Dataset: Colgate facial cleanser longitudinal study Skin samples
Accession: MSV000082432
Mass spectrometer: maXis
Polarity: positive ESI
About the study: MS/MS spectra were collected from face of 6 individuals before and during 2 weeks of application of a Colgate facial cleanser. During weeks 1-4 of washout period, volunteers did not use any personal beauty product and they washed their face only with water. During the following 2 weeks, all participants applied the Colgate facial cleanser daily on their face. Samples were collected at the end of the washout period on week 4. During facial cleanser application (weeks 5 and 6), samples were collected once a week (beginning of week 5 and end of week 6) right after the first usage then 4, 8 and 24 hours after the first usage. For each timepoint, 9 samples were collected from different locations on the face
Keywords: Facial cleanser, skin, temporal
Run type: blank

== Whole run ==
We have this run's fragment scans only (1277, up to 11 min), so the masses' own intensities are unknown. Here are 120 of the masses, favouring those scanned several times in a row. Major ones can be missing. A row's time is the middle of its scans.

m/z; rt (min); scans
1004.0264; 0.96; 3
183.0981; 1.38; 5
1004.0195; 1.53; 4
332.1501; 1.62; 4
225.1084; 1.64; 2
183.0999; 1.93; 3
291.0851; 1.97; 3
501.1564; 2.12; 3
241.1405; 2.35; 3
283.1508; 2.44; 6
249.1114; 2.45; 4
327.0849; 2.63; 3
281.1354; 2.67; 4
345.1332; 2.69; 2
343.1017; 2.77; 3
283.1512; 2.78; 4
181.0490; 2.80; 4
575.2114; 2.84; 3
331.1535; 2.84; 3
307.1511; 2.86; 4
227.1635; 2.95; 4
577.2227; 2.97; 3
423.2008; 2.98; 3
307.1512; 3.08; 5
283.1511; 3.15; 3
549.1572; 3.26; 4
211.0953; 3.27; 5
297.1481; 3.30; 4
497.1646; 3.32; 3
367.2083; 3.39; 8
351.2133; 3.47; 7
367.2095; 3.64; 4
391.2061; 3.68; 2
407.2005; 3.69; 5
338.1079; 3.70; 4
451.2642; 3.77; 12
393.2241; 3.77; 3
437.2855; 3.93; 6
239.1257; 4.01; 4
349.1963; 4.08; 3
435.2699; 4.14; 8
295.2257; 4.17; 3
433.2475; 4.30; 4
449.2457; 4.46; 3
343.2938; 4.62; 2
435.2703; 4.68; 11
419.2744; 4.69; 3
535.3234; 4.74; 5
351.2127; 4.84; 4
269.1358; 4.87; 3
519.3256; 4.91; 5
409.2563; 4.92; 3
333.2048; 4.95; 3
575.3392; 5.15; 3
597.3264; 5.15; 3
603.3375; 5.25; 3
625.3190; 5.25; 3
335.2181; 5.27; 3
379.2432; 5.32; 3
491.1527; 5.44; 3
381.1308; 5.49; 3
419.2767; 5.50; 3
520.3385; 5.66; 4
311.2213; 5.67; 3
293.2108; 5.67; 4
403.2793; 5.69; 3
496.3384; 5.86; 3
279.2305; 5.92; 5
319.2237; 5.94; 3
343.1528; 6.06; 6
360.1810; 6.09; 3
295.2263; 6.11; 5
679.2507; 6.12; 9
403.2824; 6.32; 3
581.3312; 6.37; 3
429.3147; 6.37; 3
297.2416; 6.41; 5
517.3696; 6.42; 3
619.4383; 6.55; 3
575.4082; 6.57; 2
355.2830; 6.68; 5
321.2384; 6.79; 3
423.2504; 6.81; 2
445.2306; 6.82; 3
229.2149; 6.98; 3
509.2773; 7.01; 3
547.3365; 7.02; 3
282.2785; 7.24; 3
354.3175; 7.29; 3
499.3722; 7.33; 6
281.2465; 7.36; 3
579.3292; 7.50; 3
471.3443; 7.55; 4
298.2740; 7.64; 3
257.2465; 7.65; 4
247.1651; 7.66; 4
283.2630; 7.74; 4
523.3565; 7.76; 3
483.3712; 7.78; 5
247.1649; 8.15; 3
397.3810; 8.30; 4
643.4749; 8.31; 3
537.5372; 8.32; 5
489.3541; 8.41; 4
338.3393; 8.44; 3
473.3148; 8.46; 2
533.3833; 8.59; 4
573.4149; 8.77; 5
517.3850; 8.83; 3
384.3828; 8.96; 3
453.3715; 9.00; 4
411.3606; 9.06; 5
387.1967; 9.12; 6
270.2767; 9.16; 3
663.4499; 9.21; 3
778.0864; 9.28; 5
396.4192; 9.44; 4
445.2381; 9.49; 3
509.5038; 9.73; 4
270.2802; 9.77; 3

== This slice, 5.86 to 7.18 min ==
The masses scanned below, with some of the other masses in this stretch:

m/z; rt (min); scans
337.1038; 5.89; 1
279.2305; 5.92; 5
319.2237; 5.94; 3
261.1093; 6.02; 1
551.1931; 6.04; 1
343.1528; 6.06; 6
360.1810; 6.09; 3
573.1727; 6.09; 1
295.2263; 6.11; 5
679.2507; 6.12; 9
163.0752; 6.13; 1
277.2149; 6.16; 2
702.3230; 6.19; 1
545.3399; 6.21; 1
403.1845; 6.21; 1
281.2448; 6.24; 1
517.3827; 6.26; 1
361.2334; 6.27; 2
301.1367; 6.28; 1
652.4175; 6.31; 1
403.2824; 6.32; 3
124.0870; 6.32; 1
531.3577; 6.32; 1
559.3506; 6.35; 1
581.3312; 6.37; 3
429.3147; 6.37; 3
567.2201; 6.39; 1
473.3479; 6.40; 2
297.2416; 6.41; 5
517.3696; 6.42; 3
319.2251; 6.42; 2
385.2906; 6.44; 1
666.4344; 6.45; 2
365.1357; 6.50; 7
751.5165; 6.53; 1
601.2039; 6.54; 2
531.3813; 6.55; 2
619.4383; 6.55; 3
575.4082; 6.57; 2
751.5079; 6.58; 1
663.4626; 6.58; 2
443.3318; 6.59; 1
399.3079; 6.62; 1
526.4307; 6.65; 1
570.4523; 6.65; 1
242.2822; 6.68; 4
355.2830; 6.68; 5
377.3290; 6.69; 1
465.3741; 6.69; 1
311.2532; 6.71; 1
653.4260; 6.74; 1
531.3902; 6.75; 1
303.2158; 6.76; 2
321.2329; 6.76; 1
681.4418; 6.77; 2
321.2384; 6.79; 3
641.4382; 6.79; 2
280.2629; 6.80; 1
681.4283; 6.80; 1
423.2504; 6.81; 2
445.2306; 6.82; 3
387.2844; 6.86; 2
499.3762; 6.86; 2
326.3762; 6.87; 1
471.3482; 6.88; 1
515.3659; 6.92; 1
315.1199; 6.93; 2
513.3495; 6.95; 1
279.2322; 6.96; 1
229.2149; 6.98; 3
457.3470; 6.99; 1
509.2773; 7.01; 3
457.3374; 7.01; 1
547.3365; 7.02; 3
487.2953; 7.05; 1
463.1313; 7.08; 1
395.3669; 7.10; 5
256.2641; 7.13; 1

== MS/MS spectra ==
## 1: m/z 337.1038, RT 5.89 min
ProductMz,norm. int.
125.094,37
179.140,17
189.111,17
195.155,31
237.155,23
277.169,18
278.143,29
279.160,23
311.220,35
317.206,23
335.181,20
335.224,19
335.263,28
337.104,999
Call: Best ion formula, uncertain: C18H18NaO5+. Another ion of the same compound would help confirm this.

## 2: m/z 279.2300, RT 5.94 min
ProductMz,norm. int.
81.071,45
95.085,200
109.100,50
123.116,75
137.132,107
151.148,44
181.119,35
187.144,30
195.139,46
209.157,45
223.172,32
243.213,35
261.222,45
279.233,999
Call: Composition C18H31O2+; not identified further. Class: Fatty Acyls.
Fragment ions: 81.071: C6H9+; 95.085: C7H11+; 109.100: C8H13+; 123.116: C9H15+; 137.132: C10H17+; 151.148: C11H19+; 195.139: C12H19O2+ (loss of C6H12); 261.222: C18H29O+ (loss of H2O); 279.233: precursor

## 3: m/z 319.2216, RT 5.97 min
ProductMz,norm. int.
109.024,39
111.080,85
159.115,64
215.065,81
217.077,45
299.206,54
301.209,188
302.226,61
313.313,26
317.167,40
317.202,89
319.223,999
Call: Composition C18H32NaO3+; not identified further. This scan alone may not settle the call.

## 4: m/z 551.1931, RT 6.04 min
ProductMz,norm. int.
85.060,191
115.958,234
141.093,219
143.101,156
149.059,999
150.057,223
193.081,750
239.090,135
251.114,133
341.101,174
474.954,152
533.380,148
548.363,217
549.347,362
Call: Composition C30H31O10+; not identified further. This scan alone may not settle the call. Some main peaks are unassigned, so the spectrum may be mixed.

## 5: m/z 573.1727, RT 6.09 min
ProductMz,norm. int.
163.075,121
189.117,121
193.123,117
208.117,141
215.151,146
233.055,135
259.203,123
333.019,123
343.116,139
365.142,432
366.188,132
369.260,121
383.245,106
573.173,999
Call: Composition C30H30NaO10+; not identified further. Another ion of the same compound would help confirm this.

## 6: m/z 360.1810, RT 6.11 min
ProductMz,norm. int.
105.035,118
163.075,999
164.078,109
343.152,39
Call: [M+NH4]+ of C20H22O5; best candidate, uncertain: Di(propylene glycol) dibenzoate, CC(COCC(C)OC(=O)c1ccccc1)OC(=O)c1ccccc1. Class: Benzene and substituted derivatives.
Chance of each structure for C20H22O5 [M+NH4]+: Di(propylene glycol) dibenzoate, CC(COCC(C)OC(=O)c1ccccc1)OC(=O)c1ccccc1, p=63%; 2-(2-benzoyloxypropoxy)propyl benzoate, CC(COC(=O)c1ccccc1)OCC(C)OC(=O)c1ccccc1, p=14%; 2-(1-benzoyloxypropan-2-yloxy)propyl benzoate, CC(COC(=O)c1ccccc1)OC(C)COC(=O)c1ccccc1, p=6%; 3-(3-benzoyloxypropoxy)propyl benzoate, O=C(OCCCOCCCOC(=O)c1ccccc1)c1ccccc1, p=4%; other, p=13%
Fragment ions: 163.075: C10H11O2+

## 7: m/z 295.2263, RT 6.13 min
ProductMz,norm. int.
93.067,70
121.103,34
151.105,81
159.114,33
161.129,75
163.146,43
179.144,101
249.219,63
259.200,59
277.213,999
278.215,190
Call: Composition C18H31O3+; not identified further. This scan alone may not settle the call.

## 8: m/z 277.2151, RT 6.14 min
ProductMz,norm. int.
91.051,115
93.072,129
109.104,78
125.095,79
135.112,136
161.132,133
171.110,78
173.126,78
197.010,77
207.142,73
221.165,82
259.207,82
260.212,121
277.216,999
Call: Best ion formula, uncertain: C18H29O2+.

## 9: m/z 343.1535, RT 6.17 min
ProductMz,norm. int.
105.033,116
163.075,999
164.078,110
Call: Elutes with scan 6, and the two masses fit one molecule, C20H22O5, as [M+NH4]+ there and [M+H]+ here. [M+H]+ of C20H22O5; best candidate, uncertain: Di(propylene glycol) dibenzoate, CC(COCC(C)OC(=O)c1ccccc1)OC(=O)c1ccccc1. Class: Benzene and substituted derivatives.
Chance of each structure for C20H22O5 [M+H]+: Di(propylene glycol) dibenzoate, CC(COCC(C)OC(=O)c1ccccc1)OC(=O)c1ccccc1, p=61%; 2-(2-benzoyloxypropoxy)propyl benzoate, CC(COC(=O)c1ccccc1)OCC(C)OC(=O)c1ccccc1, p=11%; 3-(3-benzoyloxypropoxy)propyl benzoate, O=C(OCCCOCCCOC(=O)c1ccccc1)c1ccccc1, p=10%; 2-(1-benzoyloxypropan-2-yloxy)propyl benzoate, CC(COC(=O)c1ccccc1)OC(C)COC(=O)c1ccccc1, p=9%; other, p=9%
Fragment ions: 105.033: C7H5O+; 163.075: C10H11O2+

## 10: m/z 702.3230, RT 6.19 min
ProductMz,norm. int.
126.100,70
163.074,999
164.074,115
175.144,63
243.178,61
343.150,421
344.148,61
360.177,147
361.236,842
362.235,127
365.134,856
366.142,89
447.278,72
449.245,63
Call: Best ion formula, uncertain: C40H48NO10+. Another ion of the same compound would help confirm this.
Fragment ions: 163.074: C10H11O2+; 343.150: C27H19+; 344.148: C19H22NO5+; 361.236: C22H33O4+; 362.235: C21H32NO4+; 365.134: C29H17+; 366.142: C14H24NO10+; 449.245: C32H33O2+

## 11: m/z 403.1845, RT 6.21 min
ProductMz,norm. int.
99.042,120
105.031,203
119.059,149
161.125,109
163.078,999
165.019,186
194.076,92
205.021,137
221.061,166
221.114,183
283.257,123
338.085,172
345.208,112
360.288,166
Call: Best ion formula, uncertain: C21H27N2O6+. This scan alone may not settle the call. Some main peaks are unassigned, so the spectrum may be mixed.

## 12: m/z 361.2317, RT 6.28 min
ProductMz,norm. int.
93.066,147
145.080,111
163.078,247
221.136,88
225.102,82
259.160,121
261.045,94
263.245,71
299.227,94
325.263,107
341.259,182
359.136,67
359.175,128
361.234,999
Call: Best ion formula, uncertain: C20H34NaO4+. Another ion of the same compound would help confirm this.

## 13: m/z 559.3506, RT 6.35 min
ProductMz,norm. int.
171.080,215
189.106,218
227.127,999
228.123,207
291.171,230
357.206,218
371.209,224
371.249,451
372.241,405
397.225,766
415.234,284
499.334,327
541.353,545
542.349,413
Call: Best ion formula, uncertain: C29H51O10+. This scan alone may not settle the call. Some main peaks are unassigned, so the spectrum may be mixed.

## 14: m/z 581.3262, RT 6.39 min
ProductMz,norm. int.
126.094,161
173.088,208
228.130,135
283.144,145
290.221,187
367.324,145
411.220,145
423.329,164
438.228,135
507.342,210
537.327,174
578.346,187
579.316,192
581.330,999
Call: Best ion formula, uncertain: C29H50NaO10+. Another ion of the same compound would help confirm this. Some main peaks are unassigned, so the spectrum may be mixed.

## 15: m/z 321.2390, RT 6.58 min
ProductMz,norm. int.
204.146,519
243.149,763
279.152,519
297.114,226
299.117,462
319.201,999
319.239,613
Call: Best ion formula, uncertain: C20H33O3+. This scan alone may not settle the call.

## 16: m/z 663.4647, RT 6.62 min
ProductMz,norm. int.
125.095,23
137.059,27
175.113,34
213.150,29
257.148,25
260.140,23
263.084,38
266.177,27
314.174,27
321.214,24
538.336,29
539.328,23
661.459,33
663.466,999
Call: Best ion formula, uncertain: C33H68NaO11+. Another ion of the same compound would help confirm this.

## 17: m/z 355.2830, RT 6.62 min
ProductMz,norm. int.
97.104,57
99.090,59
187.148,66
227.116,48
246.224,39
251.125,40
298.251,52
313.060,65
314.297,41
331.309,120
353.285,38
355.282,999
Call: Best ion formula, uncertain: C21H39O4+. This scan alone may not settle the call.

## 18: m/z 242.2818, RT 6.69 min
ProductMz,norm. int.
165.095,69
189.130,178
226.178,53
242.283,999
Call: Best ion formula, uncertain: C16H36N+. This scan alone may not settle the call.

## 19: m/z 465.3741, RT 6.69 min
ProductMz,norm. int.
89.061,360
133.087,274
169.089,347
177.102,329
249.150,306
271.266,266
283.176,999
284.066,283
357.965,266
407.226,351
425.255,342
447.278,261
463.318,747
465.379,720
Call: Best ion formula, uncertain: C25H53O7+. This scan alone may not settle the call. Some main peaks are unassigned, so the spectrum may be mixed.

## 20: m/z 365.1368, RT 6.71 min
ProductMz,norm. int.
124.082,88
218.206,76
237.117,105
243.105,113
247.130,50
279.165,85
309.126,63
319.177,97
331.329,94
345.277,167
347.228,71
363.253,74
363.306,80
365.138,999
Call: Best ion formula, uncertain: C20H22NaO5+. Another ion of the same compound would help confirm this.

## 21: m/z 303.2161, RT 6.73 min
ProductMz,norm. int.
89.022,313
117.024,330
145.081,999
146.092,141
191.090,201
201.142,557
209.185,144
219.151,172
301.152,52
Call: Best ion formula, uncertain: C16H31O5+. This scan alone may not settle the call. Some main peaks are unassigned, so the spectrum may be mixed.

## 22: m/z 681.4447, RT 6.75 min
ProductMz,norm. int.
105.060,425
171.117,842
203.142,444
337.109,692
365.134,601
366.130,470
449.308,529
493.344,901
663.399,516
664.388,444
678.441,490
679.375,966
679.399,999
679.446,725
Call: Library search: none. Formula: undetermined. Small ions: 171.117 C13H15+.

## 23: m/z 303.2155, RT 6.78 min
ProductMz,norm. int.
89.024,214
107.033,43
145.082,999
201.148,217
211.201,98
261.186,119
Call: Best ion formula, uncertain: C16H31O5+. This scan alone may not settle the call. Some main peaks are unassigned, so the spectrum may be mixed.

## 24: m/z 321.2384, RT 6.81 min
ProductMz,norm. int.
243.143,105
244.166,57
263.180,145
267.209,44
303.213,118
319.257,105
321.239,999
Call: Composition C18H34NaO3+; not identified further. Another ion of the same compound would help confirm this.

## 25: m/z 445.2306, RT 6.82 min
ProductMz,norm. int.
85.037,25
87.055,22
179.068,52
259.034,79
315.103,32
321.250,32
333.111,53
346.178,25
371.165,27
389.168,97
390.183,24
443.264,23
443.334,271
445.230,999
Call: Best ion formula, uncertain: C20H39NaO7P+. This scan alone may not settle the call.

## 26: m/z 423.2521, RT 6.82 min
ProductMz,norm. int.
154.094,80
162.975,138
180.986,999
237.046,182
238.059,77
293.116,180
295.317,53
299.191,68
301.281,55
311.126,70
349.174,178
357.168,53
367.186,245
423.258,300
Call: Best ion formula, uncertain: C20H40O7P+. This scan alone may not settle the call. Some main peaks are unassigned, so the spectrum may be mixed.

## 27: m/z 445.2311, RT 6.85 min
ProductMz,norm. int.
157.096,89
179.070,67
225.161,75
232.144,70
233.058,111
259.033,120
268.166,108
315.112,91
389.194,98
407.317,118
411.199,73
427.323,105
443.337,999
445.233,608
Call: Best ion formula, uncertain: C20H39NaO7P+. This scan alone may not settle the call.

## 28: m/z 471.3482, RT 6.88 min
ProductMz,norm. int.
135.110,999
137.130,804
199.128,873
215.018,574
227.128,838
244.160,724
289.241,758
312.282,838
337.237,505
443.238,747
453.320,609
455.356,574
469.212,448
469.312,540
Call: Composition C30H47O4+; not identified further. This scan alone may not settle the call. Some main peaks are unassigned, so the spectrum may be mixed.

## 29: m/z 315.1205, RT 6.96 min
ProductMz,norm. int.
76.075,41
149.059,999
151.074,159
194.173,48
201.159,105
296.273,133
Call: Tentatively Diethylene glycol dibenzoate, O=C(OCCOCCOC(=O)c1ccccc1)c1ccccc1 or a related isomer (C18H18O5, [M+H]+). This scan alone may not settle the call.
Chance of each structure for C18H18O5 [M+H]+: Diethylene glycol dibenzoate, O=C(OCCOCCOC(=O)c1ccccc1)c1ccccc1, p=35%; other, p=65%
Fragment ions: 149.059: C9H9O2+; 151.074: C9H11O2+

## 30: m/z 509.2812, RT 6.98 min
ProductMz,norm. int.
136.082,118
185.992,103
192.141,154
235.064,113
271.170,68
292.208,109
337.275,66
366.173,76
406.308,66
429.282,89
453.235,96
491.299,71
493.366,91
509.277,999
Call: Best ion formula, uncertain: C29H43NaO4P+. Another ion of the same compound would help confirm this.

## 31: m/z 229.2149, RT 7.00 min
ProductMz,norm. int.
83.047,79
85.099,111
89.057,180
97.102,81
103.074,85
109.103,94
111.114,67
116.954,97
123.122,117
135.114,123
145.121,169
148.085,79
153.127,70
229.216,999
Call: Composition C14H29O2+; not identified further.

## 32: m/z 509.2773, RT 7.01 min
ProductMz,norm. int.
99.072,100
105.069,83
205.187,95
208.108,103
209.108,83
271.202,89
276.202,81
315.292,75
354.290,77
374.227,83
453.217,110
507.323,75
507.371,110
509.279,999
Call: Best ion formula, uncertain: C29H43NaO4P+. Another ion of the same compound would help confirm this.

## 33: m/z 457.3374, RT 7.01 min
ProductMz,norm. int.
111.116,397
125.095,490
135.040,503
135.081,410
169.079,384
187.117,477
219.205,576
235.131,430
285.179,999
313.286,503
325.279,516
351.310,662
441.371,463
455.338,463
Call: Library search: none. Formula: undetermined. Small ions: 111.116 C8H15+.

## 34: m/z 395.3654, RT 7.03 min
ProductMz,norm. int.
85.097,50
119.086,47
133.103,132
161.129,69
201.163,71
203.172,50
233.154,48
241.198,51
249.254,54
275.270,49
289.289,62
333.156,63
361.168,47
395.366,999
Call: Best ion formula, uncertain: C29H47+. This scan alone may not settle the call.

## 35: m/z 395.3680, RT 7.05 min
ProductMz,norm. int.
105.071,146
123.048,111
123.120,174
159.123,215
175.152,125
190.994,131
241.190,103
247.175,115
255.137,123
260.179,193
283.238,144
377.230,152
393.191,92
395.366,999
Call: Best ion formula, uncertain: C29H47+. This scan alone may not settle the call. Some main peaks are unassigned, so the spectrum may be mixed.

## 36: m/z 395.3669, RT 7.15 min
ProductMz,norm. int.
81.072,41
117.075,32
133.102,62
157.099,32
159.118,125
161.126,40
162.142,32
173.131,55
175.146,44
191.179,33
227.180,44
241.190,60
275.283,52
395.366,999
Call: Best ion formula, uncertain: C29H47+.

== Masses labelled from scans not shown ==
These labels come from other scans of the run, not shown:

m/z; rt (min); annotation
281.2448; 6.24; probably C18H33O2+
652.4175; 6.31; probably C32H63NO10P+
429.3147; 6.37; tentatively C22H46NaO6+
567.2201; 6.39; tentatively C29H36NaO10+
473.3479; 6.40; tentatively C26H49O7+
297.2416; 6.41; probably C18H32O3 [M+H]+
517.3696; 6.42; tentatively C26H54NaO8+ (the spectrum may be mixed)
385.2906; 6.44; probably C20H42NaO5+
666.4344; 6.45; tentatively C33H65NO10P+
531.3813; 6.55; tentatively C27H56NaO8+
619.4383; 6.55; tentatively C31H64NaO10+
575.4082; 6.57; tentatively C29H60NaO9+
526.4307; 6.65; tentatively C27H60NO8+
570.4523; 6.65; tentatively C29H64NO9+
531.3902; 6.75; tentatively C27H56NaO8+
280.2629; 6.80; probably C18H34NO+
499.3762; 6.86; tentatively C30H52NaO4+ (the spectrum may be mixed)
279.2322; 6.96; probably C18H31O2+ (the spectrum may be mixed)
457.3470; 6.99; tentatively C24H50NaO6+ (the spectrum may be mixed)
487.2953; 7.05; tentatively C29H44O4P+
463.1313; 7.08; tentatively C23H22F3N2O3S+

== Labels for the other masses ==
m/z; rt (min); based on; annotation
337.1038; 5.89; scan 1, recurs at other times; tentatively C18H18NaO5+ (perhaps background, or a peak's tail)
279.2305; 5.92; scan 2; C18H31O2+
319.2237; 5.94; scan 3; probably C18H32NaO3+
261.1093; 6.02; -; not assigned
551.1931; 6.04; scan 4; probably C30H31O10+ (the spectrum may be mixed)
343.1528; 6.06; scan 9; tentatively Di(propylene glycol) dibenzoate, C20H22O5 [M+H]+, usually a lab contaminant
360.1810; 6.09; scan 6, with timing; probably [M+NH4]+ of the molecule that gives 343.1528 (tentatively Di(propylene glycol) dibenzoate), usually a lab contaminant
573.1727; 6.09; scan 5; probably C30H30NaO10+
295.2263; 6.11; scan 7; probably C18H31O3+
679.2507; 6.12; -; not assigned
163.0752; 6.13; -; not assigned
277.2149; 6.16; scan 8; tentatively C18H29O2+
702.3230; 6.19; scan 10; tentatively C40H48NO10+
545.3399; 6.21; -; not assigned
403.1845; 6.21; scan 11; tentatively C21H27N2O6+ (the spectrum may be mixed)
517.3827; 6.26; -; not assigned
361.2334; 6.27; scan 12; tentatively C20H34NaO4+
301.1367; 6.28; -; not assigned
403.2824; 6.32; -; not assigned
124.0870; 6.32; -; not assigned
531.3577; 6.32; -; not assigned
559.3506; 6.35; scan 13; tentatively C29H51O10+ (the spectrum may be mixed)
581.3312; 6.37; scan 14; tentatively C29H50NaO10+ (the spectrum may be mixed)
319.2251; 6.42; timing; probably [M+Na]+ of the molecule that gives 297.2416 (C18H32O3)
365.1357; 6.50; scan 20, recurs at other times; tentatively C20H22NaO5+ (perhaps background, or a peak's tail)
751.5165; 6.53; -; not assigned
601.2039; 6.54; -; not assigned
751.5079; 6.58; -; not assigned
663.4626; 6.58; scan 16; tentatively C33H68NaO11+
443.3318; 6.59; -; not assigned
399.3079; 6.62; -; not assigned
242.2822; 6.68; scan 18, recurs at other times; tentatively C16H36N+ (perhaps background, or a peak's tail)
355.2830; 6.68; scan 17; tentatively C21H39O4+
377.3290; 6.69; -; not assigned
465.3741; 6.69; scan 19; tentatively C25H53O7+ (the spectrum may be mixed)
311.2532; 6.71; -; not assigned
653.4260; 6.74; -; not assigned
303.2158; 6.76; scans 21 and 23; tentatively C16H31O5+ (the spectrum may be mixed)
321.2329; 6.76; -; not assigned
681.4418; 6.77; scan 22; not assigned
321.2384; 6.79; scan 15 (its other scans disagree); tentatively C20H33O3+
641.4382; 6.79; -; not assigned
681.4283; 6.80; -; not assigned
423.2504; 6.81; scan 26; tentatively C20H40O7P+ (the spectrum may be mixed)
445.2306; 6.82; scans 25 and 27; tentatively C20H39NaO7P+
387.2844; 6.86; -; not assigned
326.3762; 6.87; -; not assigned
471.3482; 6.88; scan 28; probably C30H47O4+ (the spectrum may be mixed)
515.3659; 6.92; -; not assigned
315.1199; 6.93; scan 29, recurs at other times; tentatively Diethylene glycol dibenzoate or an isomer, C18H18O5 [M+H]+, usually a lab contaminant (perhaps background, or a peak's tail)
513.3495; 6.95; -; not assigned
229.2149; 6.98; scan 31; probably C14H29O2+
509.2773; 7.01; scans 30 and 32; tentatively C29H43NaO4P+
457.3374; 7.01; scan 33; not assigned
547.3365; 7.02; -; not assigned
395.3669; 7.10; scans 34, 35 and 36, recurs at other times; tentatively C29H47+ (perhaps background, or a peak's tail)
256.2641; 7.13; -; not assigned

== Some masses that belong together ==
- At 6.06 min, 2 masses probably come from one molecule, tentatively Di(propylene glycol) dibenzoate (C20H22O5), usually a lab contaminant: 343.1528 [M+H]+ and 360.1810 [M+NH4]+.
- At 6.41 min, 2 masses probably come from one molecule, C18H32O3: 297.2416 [M+H]+ and 319.2251 [M+Na]+.